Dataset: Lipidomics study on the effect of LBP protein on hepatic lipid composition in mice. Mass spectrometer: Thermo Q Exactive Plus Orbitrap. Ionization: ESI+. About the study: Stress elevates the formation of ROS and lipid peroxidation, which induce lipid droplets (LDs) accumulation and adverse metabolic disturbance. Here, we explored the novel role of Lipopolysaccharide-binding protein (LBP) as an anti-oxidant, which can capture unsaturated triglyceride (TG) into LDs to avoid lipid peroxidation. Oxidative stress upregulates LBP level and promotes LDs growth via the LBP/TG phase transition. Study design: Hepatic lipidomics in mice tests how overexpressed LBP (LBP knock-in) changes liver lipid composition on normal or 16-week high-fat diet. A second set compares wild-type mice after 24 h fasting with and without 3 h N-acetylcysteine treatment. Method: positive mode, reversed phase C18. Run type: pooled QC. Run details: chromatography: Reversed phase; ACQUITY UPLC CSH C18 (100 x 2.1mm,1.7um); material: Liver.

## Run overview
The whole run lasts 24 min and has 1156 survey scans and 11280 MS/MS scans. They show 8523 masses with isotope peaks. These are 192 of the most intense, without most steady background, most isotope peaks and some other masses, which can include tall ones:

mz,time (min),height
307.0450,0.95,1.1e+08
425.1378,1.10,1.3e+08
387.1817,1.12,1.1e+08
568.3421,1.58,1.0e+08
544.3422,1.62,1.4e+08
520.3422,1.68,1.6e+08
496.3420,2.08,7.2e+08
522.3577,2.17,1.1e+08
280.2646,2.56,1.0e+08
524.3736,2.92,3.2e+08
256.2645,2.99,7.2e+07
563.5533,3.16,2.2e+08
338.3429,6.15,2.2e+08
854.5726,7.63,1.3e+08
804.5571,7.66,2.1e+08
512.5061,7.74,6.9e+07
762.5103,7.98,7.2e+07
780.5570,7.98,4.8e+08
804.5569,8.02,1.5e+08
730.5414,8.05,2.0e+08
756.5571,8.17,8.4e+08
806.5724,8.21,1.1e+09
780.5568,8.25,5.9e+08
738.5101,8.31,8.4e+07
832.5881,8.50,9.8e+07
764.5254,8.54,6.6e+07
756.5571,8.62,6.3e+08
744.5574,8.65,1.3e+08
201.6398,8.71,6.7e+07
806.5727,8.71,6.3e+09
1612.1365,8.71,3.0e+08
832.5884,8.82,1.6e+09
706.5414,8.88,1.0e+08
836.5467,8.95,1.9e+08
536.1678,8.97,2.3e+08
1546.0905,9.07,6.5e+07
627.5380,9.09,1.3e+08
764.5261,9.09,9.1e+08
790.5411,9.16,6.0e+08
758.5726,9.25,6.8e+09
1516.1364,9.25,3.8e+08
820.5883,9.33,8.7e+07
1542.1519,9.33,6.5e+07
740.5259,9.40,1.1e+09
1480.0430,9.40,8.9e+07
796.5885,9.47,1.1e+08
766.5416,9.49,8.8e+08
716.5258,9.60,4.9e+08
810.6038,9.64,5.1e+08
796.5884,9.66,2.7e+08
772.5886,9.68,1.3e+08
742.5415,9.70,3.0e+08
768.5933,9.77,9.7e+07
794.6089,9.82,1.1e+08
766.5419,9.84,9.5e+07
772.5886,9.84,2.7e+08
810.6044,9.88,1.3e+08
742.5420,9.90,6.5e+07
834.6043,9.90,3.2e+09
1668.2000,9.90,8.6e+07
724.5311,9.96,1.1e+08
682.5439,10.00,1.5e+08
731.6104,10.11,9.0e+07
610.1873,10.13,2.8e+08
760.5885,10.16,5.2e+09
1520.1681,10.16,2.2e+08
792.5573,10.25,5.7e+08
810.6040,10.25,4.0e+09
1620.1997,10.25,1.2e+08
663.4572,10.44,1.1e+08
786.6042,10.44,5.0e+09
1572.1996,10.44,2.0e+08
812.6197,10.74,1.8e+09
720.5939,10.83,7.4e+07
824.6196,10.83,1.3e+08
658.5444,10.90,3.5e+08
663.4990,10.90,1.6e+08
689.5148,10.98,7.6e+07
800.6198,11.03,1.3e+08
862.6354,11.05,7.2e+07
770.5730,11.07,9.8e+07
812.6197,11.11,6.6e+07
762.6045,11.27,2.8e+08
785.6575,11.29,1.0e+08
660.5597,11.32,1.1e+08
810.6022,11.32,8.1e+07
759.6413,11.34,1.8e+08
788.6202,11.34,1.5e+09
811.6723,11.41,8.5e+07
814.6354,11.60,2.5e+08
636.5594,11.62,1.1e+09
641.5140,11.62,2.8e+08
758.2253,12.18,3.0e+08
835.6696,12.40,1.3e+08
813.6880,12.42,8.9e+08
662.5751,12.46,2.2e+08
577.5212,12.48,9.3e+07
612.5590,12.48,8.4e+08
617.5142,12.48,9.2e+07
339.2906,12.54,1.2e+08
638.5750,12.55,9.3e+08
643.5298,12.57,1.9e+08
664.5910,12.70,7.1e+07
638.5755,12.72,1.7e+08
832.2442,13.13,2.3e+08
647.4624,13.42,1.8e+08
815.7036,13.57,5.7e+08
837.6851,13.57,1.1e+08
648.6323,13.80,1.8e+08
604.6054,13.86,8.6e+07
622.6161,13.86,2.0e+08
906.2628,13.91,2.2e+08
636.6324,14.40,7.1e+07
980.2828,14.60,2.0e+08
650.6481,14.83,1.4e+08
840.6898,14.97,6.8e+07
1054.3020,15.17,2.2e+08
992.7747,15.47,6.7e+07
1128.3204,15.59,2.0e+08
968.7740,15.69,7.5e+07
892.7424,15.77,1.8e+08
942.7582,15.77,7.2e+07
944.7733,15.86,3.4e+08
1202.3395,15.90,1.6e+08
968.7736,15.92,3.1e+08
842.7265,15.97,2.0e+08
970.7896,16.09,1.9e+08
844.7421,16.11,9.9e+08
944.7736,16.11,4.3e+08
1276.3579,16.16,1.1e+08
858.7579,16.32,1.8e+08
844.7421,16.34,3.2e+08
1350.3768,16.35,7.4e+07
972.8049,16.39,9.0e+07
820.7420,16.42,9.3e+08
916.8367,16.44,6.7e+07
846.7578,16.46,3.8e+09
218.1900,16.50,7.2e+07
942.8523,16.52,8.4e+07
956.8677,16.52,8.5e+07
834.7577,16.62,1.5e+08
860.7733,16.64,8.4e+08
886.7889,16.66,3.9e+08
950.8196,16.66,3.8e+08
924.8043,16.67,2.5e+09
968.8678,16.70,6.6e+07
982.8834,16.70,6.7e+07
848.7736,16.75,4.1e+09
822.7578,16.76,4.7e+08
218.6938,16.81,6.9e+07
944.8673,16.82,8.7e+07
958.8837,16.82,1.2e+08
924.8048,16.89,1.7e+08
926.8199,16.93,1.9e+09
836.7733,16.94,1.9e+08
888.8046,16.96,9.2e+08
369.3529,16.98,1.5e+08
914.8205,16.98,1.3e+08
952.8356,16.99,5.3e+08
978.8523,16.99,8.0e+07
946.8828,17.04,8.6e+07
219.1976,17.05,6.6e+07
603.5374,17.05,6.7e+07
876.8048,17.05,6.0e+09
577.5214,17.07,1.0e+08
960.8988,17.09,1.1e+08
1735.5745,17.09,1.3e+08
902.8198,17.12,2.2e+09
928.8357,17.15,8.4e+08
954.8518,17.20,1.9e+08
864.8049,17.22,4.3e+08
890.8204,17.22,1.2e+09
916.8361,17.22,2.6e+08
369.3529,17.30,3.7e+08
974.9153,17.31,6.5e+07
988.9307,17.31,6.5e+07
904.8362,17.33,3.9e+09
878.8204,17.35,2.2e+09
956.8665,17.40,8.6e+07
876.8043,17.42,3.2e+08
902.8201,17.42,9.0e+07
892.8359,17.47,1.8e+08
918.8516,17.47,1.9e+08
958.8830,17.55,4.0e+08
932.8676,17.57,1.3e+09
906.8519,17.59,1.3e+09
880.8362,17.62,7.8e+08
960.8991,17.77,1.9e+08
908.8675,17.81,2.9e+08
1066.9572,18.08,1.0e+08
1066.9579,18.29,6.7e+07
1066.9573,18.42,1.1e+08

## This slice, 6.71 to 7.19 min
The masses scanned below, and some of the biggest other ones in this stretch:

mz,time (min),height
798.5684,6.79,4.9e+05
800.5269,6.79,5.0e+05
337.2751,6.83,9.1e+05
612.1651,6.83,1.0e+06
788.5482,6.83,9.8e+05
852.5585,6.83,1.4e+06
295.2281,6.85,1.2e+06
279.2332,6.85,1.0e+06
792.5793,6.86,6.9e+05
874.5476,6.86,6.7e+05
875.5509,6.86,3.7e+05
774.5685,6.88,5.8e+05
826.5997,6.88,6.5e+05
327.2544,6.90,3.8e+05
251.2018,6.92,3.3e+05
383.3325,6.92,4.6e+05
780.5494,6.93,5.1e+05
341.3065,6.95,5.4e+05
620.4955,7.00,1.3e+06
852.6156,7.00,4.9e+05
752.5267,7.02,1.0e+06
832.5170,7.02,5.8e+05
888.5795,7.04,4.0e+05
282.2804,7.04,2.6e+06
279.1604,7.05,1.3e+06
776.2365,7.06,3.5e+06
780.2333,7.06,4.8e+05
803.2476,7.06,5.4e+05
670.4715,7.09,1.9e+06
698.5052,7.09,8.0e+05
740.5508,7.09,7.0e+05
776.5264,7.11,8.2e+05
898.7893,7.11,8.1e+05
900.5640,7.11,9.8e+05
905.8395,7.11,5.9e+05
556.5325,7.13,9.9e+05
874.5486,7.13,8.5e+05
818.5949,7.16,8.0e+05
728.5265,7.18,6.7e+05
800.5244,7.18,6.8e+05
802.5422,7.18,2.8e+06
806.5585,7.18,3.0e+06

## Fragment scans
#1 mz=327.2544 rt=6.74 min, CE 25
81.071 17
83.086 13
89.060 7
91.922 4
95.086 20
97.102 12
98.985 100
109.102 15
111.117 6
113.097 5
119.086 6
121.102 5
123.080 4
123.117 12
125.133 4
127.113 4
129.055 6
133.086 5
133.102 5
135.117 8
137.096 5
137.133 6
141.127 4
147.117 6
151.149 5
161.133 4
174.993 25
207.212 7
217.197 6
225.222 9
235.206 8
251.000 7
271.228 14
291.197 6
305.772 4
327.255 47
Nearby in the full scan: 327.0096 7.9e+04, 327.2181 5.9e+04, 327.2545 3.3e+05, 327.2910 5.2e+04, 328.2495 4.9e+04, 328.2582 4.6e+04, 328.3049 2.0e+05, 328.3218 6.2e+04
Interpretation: Composition C19H35O4+; not identified further. A better scan would help confirm this.

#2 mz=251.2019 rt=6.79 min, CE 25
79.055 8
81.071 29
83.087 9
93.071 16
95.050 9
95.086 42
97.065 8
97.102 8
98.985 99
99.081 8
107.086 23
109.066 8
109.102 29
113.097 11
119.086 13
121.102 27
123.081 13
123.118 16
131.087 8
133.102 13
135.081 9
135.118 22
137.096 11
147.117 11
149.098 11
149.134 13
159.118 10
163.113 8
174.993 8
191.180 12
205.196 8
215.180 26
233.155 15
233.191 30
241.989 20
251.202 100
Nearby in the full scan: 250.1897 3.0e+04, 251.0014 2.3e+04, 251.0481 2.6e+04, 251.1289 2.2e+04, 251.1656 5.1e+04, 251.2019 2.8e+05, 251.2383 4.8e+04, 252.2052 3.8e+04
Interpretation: Composition C16H27O2+; not identified further.
Peaks:
79.055 C6H7+
81.071 C6H9+
83.087 C6H11+
93.071 C7H9+
95.050 C6H7O+
95.086 C7H11+
97.065 C6H9O+
97.102 C7H13+
99.081 C6H11O+
107.086 C8H11+
109.066 C7H9O+
109.102 C8H13+
113.097 C7H13O+
119.086 C9H11+
123.081 C8H11O+
123.118 C9H15+
131.087 C10H11+
133.102 C10H13+
135.081 C9H11O+
135.118 C10H15+
137.096 C9H13O+
149.098 C10H13O+
149.134 C11H17+
163.113 C11H15O+ loss of C5H12O
191.180 C14H23+ loss of C2H4O2
205.196 C15H25+ loss of CH2O2
215.180 C16H23+ loss of 2 H2O
251.202 precursor

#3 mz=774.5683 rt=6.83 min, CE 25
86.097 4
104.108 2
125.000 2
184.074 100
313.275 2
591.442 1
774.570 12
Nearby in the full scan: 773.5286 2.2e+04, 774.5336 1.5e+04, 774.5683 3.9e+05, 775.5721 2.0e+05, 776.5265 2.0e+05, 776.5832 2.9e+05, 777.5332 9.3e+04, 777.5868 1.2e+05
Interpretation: C42H81NO9P+; most likely C42H80NO9P as [M+H]+. No structure assigned.
Peaks:
184.074 C5H15NO4P+
774.570 precursor

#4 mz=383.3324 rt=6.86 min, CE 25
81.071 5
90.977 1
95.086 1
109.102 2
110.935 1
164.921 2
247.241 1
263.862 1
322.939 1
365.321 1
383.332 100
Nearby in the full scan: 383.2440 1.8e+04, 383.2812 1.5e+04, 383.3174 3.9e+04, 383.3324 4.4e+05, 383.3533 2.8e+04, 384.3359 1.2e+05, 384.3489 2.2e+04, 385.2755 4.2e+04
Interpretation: Composition C27H43O+; not identified further. A better scan would help confirm this.

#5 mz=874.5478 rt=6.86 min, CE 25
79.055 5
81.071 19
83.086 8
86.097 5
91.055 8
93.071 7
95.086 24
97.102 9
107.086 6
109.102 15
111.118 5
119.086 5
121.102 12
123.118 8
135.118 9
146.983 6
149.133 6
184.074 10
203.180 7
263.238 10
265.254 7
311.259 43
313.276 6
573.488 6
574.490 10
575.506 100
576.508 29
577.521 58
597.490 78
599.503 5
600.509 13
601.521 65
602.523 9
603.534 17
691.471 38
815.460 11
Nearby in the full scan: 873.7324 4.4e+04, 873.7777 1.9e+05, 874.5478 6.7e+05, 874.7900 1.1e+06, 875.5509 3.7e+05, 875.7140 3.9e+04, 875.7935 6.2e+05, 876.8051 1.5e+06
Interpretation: Composition C45H81NO13P+; not identified further. Likely class: Glycerophospholipids. A better scan would help confirm this. The spectrum may be mixed.
Peaks:
79.055 C6H7+
81.071 C6H9+
83.086 C6H11+
91.055 C7H7+
93.071 C7H9+
95.086 C7H11+
97.102 C7H13+
107.086 C8H11+
109.102 C8H13+
111.118 C8H15+
119.086 C9H11+
123.118 C9H15+
135.118 C10H15+
149.133 C11H17+
184.074 C5H15NO4P+
203.180 C15H23+
265.254 C18H33O+
313.276 C19H37O3+
575.506 C37H67O4+

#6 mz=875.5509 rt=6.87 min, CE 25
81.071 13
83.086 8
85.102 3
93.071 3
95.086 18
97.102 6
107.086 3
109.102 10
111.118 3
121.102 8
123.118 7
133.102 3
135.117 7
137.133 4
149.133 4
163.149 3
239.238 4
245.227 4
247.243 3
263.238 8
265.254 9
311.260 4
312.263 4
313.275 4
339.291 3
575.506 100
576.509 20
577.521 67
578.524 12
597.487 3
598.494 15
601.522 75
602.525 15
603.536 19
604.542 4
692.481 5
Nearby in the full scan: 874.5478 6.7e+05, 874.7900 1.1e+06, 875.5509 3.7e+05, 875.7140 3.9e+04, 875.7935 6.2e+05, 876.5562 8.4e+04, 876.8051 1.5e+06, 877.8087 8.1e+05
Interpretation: Composition C45H81NO13P+; not identified further. The selected precursor is its M+1 isotope peak. The spectrum may be mixed.

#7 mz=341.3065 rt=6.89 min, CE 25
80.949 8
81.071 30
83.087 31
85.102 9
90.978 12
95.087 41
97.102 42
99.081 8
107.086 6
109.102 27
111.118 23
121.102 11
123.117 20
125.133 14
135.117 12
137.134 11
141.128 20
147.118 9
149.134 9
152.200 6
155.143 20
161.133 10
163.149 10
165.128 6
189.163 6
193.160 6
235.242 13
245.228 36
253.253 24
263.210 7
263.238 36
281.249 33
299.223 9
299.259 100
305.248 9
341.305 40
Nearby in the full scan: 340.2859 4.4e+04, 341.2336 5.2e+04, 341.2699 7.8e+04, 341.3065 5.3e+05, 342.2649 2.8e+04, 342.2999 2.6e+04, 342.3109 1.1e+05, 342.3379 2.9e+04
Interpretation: C21H41O3+; most likely C21H40O3 as [M+H]+. No structure assigned.
Peaks:
81.071 C6H9+
83.087 C6H11+
85.102 C6H13+
95.087 C7H11+
97.102 C7H13+
99.081 C6H11O+
107.086 C8H11+
109.102 C8H13+
111.118 C8H15+
123.117 C9H15+
125.133 C9H17+
135.117 C10H15+
137.134 C10H17+
141.128 C9H17O+
147.118 C11H15+
149.134 C11H17+
155.143 C10H19O+
163.149 C12H19+
165.128 C11H17O+
245.228 C18H29+
263.238 C18H31O+
341.305 precursor

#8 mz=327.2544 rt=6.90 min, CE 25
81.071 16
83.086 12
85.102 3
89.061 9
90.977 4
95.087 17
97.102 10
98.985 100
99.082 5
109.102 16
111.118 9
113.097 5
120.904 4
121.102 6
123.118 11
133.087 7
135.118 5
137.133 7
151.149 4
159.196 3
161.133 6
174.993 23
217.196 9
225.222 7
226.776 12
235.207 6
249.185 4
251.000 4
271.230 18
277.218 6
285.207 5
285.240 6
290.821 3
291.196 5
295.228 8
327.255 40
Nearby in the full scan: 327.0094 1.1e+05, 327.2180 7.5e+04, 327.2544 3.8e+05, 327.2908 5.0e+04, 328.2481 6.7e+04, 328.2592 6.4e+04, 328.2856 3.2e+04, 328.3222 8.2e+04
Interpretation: Composition C19H35O4+; not identified further. A better scan would help confirm this.

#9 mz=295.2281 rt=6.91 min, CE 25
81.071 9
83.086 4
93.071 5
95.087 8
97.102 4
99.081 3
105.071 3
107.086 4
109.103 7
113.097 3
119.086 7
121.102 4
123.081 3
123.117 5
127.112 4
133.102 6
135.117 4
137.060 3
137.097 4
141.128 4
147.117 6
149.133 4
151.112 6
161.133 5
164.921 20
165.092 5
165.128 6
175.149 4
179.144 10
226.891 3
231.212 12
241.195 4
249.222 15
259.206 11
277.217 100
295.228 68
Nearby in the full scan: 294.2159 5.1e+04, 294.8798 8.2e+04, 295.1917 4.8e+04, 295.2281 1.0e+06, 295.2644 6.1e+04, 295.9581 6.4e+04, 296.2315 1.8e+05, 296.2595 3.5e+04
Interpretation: C18H31O3+; most likely C18H30O3 as [M+H]+. No structure assigned.

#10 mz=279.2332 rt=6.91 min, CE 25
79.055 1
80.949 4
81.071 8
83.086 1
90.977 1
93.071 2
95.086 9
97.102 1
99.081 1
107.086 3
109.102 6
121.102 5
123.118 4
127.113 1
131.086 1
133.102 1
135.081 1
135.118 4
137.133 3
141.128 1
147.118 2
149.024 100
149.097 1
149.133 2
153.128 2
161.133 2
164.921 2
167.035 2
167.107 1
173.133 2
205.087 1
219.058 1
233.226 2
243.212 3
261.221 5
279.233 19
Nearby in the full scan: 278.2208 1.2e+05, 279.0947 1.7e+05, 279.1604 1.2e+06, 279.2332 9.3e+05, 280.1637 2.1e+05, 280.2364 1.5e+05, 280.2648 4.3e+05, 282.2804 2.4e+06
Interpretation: Composition C18H31O2+; not identified further. Some main peaks are unassigned, so the spectrum may be mixed. The spectrum may be mixed.

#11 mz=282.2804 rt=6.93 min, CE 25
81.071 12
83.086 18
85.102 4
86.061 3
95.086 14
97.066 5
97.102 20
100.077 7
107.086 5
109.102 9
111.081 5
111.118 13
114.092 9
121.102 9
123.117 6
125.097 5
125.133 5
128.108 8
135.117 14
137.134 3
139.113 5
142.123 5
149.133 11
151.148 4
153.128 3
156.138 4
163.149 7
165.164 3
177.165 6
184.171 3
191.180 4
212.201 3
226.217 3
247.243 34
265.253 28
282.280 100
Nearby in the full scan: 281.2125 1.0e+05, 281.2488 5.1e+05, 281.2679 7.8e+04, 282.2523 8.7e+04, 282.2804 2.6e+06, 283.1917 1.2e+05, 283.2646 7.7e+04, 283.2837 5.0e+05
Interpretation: Composition C18H36NO+; not identified further. Likely class: Fatty Acyls.
Peaks:
81.071 C6H9+
83.086 C6H11+
85.102 C6H13+
86.061 C4H8NO+
95.086 C7H11+
97.066 C6H9O+
97.102 C7H13+
100.077 C5H10NO+
107.086 C8H11+
109.102 C8H13+
111.081 C7H11O+
111.118 C8H15+
114.092 C6H12NO+
123.117 C9H15+
125.097 C8H13O+
125.133 C9H17+
128.108 C7H14NO+
135.117 C10H15+
137.134 C10H17+
139.113 C9H15O+
142.123 C8H16NO+
149.133 C11H17+
153.128 C10H17O+
184.171 C11H22NO+ loss of C7H14
282.280 precursor

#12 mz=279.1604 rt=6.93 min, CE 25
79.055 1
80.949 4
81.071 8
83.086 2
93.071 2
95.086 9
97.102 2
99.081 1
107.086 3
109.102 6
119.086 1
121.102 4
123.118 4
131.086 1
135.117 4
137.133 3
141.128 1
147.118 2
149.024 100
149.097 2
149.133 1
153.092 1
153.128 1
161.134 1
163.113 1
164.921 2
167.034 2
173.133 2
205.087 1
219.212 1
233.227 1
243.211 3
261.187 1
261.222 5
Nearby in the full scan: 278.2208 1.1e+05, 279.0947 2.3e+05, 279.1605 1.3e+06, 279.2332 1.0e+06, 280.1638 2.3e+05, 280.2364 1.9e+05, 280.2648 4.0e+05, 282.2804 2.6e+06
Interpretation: C16H23O4+; most likely C16H22O4 as [M+H]+. No structure assigned. Likely class: Benzene and substituted derivatives. The spectrum may be mixed.
Peaks:
81.071 C6H9+
95.086 C7H11+
109.102 C8H13+
123.118 C9H15+
149.024 C8H5O3+

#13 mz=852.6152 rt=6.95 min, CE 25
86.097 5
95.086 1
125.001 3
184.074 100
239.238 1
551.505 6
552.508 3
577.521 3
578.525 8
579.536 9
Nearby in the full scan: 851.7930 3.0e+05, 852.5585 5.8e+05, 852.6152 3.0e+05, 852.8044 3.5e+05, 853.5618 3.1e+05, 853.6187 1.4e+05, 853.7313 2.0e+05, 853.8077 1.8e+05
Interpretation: Likely the lipid PC 40:5;O (C48H86NO9P, [M+H]+). The spectrum may be mixed.
Peaks:
86.097 C5H12N+
184.074 C5H15NO4P+

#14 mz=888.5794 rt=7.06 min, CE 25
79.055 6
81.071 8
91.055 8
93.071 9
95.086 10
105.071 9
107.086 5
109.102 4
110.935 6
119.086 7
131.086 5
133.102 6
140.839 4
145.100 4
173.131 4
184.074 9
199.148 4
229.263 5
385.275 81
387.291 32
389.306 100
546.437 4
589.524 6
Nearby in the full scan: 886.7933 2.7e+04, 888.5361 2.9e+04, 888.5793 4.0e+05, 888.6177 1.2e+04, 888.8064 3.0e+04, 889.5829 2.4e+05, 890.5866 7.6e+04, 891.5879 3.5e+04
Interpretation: Composition C50H83NO10P+; not identified further.

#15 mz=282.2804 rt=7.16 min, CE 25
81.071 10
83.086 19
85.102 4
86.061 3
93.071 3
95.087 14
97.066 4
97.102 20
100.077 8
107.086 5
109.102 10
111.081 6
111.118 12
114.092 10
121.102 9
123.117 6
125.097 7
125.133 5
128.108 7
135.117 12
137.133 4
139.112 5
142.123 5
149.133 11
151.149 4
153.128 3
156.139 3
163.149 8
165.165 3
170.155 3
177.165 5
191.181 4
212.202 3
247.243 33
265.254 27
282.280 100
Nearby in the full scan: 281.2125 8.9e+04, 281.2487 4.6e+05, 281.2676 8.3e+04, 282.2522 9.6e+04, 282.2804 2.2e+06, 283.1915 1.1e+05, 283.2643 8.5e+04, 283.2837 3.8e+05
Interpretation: Composition C18H36NO+; not identified further. Likely class: Fatty Acyls.
Peaks:
81.071 C6H9+
83.086 C6H11+
85.102 C6H13+
86.061 C4H8NO+
93.071 C7H9+
95.087 C7H11+
97.066 C6H9O+
97.102 C7H13+
100.077 C5H10NO+
107.086 C8H11+
109.102 C8H13+
111.081 C7H11O+
111.118 C8H15+
114.092 C6H12NO+
123.117 C9H15+
125.097 C8H13O+
125.133 C9H17+
128.108 C7H14NO+
135.117 C10H15+
137.133 C10H17+
139.112 C9H15O+
142.123 C8H16NO+
149.133 C11H17+
151.149 C11H19+
153.128 C10H17O+
156.139 C9H18NO+
165.165 C12H21+
170.155 C10H20NO+
212.202 C13H26NO+ loss of C5H10
282.280 precursor

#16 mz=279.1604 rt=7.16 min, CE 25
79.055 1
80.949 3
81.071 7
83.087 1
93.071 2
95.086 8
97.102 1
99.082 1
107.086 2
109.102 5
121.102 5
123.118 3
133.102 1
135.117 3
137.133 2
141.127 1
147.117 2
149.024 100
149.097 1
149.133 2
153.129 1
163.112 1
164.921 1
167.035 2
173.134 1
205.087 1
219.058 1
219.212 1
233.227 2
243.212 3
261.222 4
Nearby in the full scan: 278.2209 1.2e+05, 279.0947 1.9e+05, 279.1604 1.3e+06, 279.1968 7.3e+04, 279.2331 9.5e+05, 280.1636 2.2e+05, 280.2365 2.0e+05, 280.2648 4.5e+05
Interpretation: C16H23O4+; most likely C16H22O4 as [M+H]+. No structure assigned. Likely class: Benzene and substituted derivatives. The spectrum may be mixed.
Peaks:
81.071 C6H9+
95.086 C7H11+
109.102 C8H13+
149.024 C8H5O3+

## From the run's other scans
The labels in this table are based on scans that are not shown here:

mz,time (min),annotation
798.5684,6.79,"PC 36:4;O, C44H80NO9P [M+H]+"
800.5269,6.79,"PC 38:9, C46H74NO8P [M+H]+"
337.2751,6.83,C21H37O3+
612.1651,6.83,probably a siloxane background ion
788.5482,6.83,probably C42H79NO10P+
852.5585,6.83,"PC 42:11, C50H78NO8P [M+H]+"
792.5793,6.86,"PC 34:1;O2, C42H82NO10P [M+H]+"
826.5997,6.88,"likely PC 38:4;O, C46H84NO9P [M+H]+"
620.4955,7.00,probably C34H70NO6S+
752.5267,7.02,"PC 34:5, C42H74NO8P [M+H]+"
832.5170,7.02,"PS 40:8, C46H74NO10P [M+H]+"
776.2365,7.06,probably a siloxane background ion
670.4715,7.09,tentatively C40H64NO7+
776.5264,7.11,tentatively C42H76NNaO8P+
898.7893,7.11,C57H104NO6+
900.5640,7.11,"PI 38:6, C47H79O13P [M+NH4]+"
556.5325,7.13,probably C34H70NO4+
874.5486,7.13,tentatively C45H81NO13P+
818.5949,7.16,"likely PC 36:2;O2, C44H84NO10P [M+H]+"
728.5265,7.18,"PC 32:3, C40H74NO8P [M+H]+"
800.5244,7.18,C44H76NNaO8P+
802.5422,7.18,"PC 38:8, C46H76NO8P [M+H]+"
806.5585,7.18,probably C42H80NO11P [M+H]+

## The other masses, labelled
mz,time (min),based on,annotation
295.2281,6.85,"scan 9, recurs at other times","probably C18H30O3 [M+H]+ (perhaps background, or a peak's tail)"
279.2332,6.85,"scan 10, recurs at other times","probably C18H31O2+ (the spectrum may be mixed) (perhaps background, or a peak's tail)"
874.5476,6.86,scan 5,probably C45H81NO13P+ (the spectrum may be mixed)
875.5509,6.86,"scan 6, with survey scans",probably an isotope peak of 874.5476
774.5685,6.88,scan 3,probably C42H80NO9P [M+H]+
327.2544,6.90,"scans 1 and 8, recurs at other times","probably C19H35O4+ (perhaps background, or a peak's tail)"
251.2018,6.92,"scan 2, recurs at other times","C16H27O2+ (perhaps background, or a peak's tail)"
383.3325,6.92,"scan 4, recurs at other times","probably C27H43O+ (perhaps background, or a peak's tail)"
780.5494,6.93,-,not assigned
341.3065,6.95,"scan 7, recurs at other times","probably C21H40O3 [M+H]+ (perhaps background, or a peak's tail)"
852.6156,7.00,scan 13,"likely PC 40:5;O, C48H86NO9P [M+H]+ (the spectrum may be mixed)"
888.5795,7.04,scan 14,probably C50H83NO10P+
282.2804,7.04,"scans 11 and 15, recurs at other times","C18H36NO+ (perhaps background, or a peak's tail)"
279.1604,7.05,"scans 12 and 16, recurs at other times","probably C16H22O4 [M+H]+ (the spectrum may be mixed) (perhaps background, or a peak's tail)"
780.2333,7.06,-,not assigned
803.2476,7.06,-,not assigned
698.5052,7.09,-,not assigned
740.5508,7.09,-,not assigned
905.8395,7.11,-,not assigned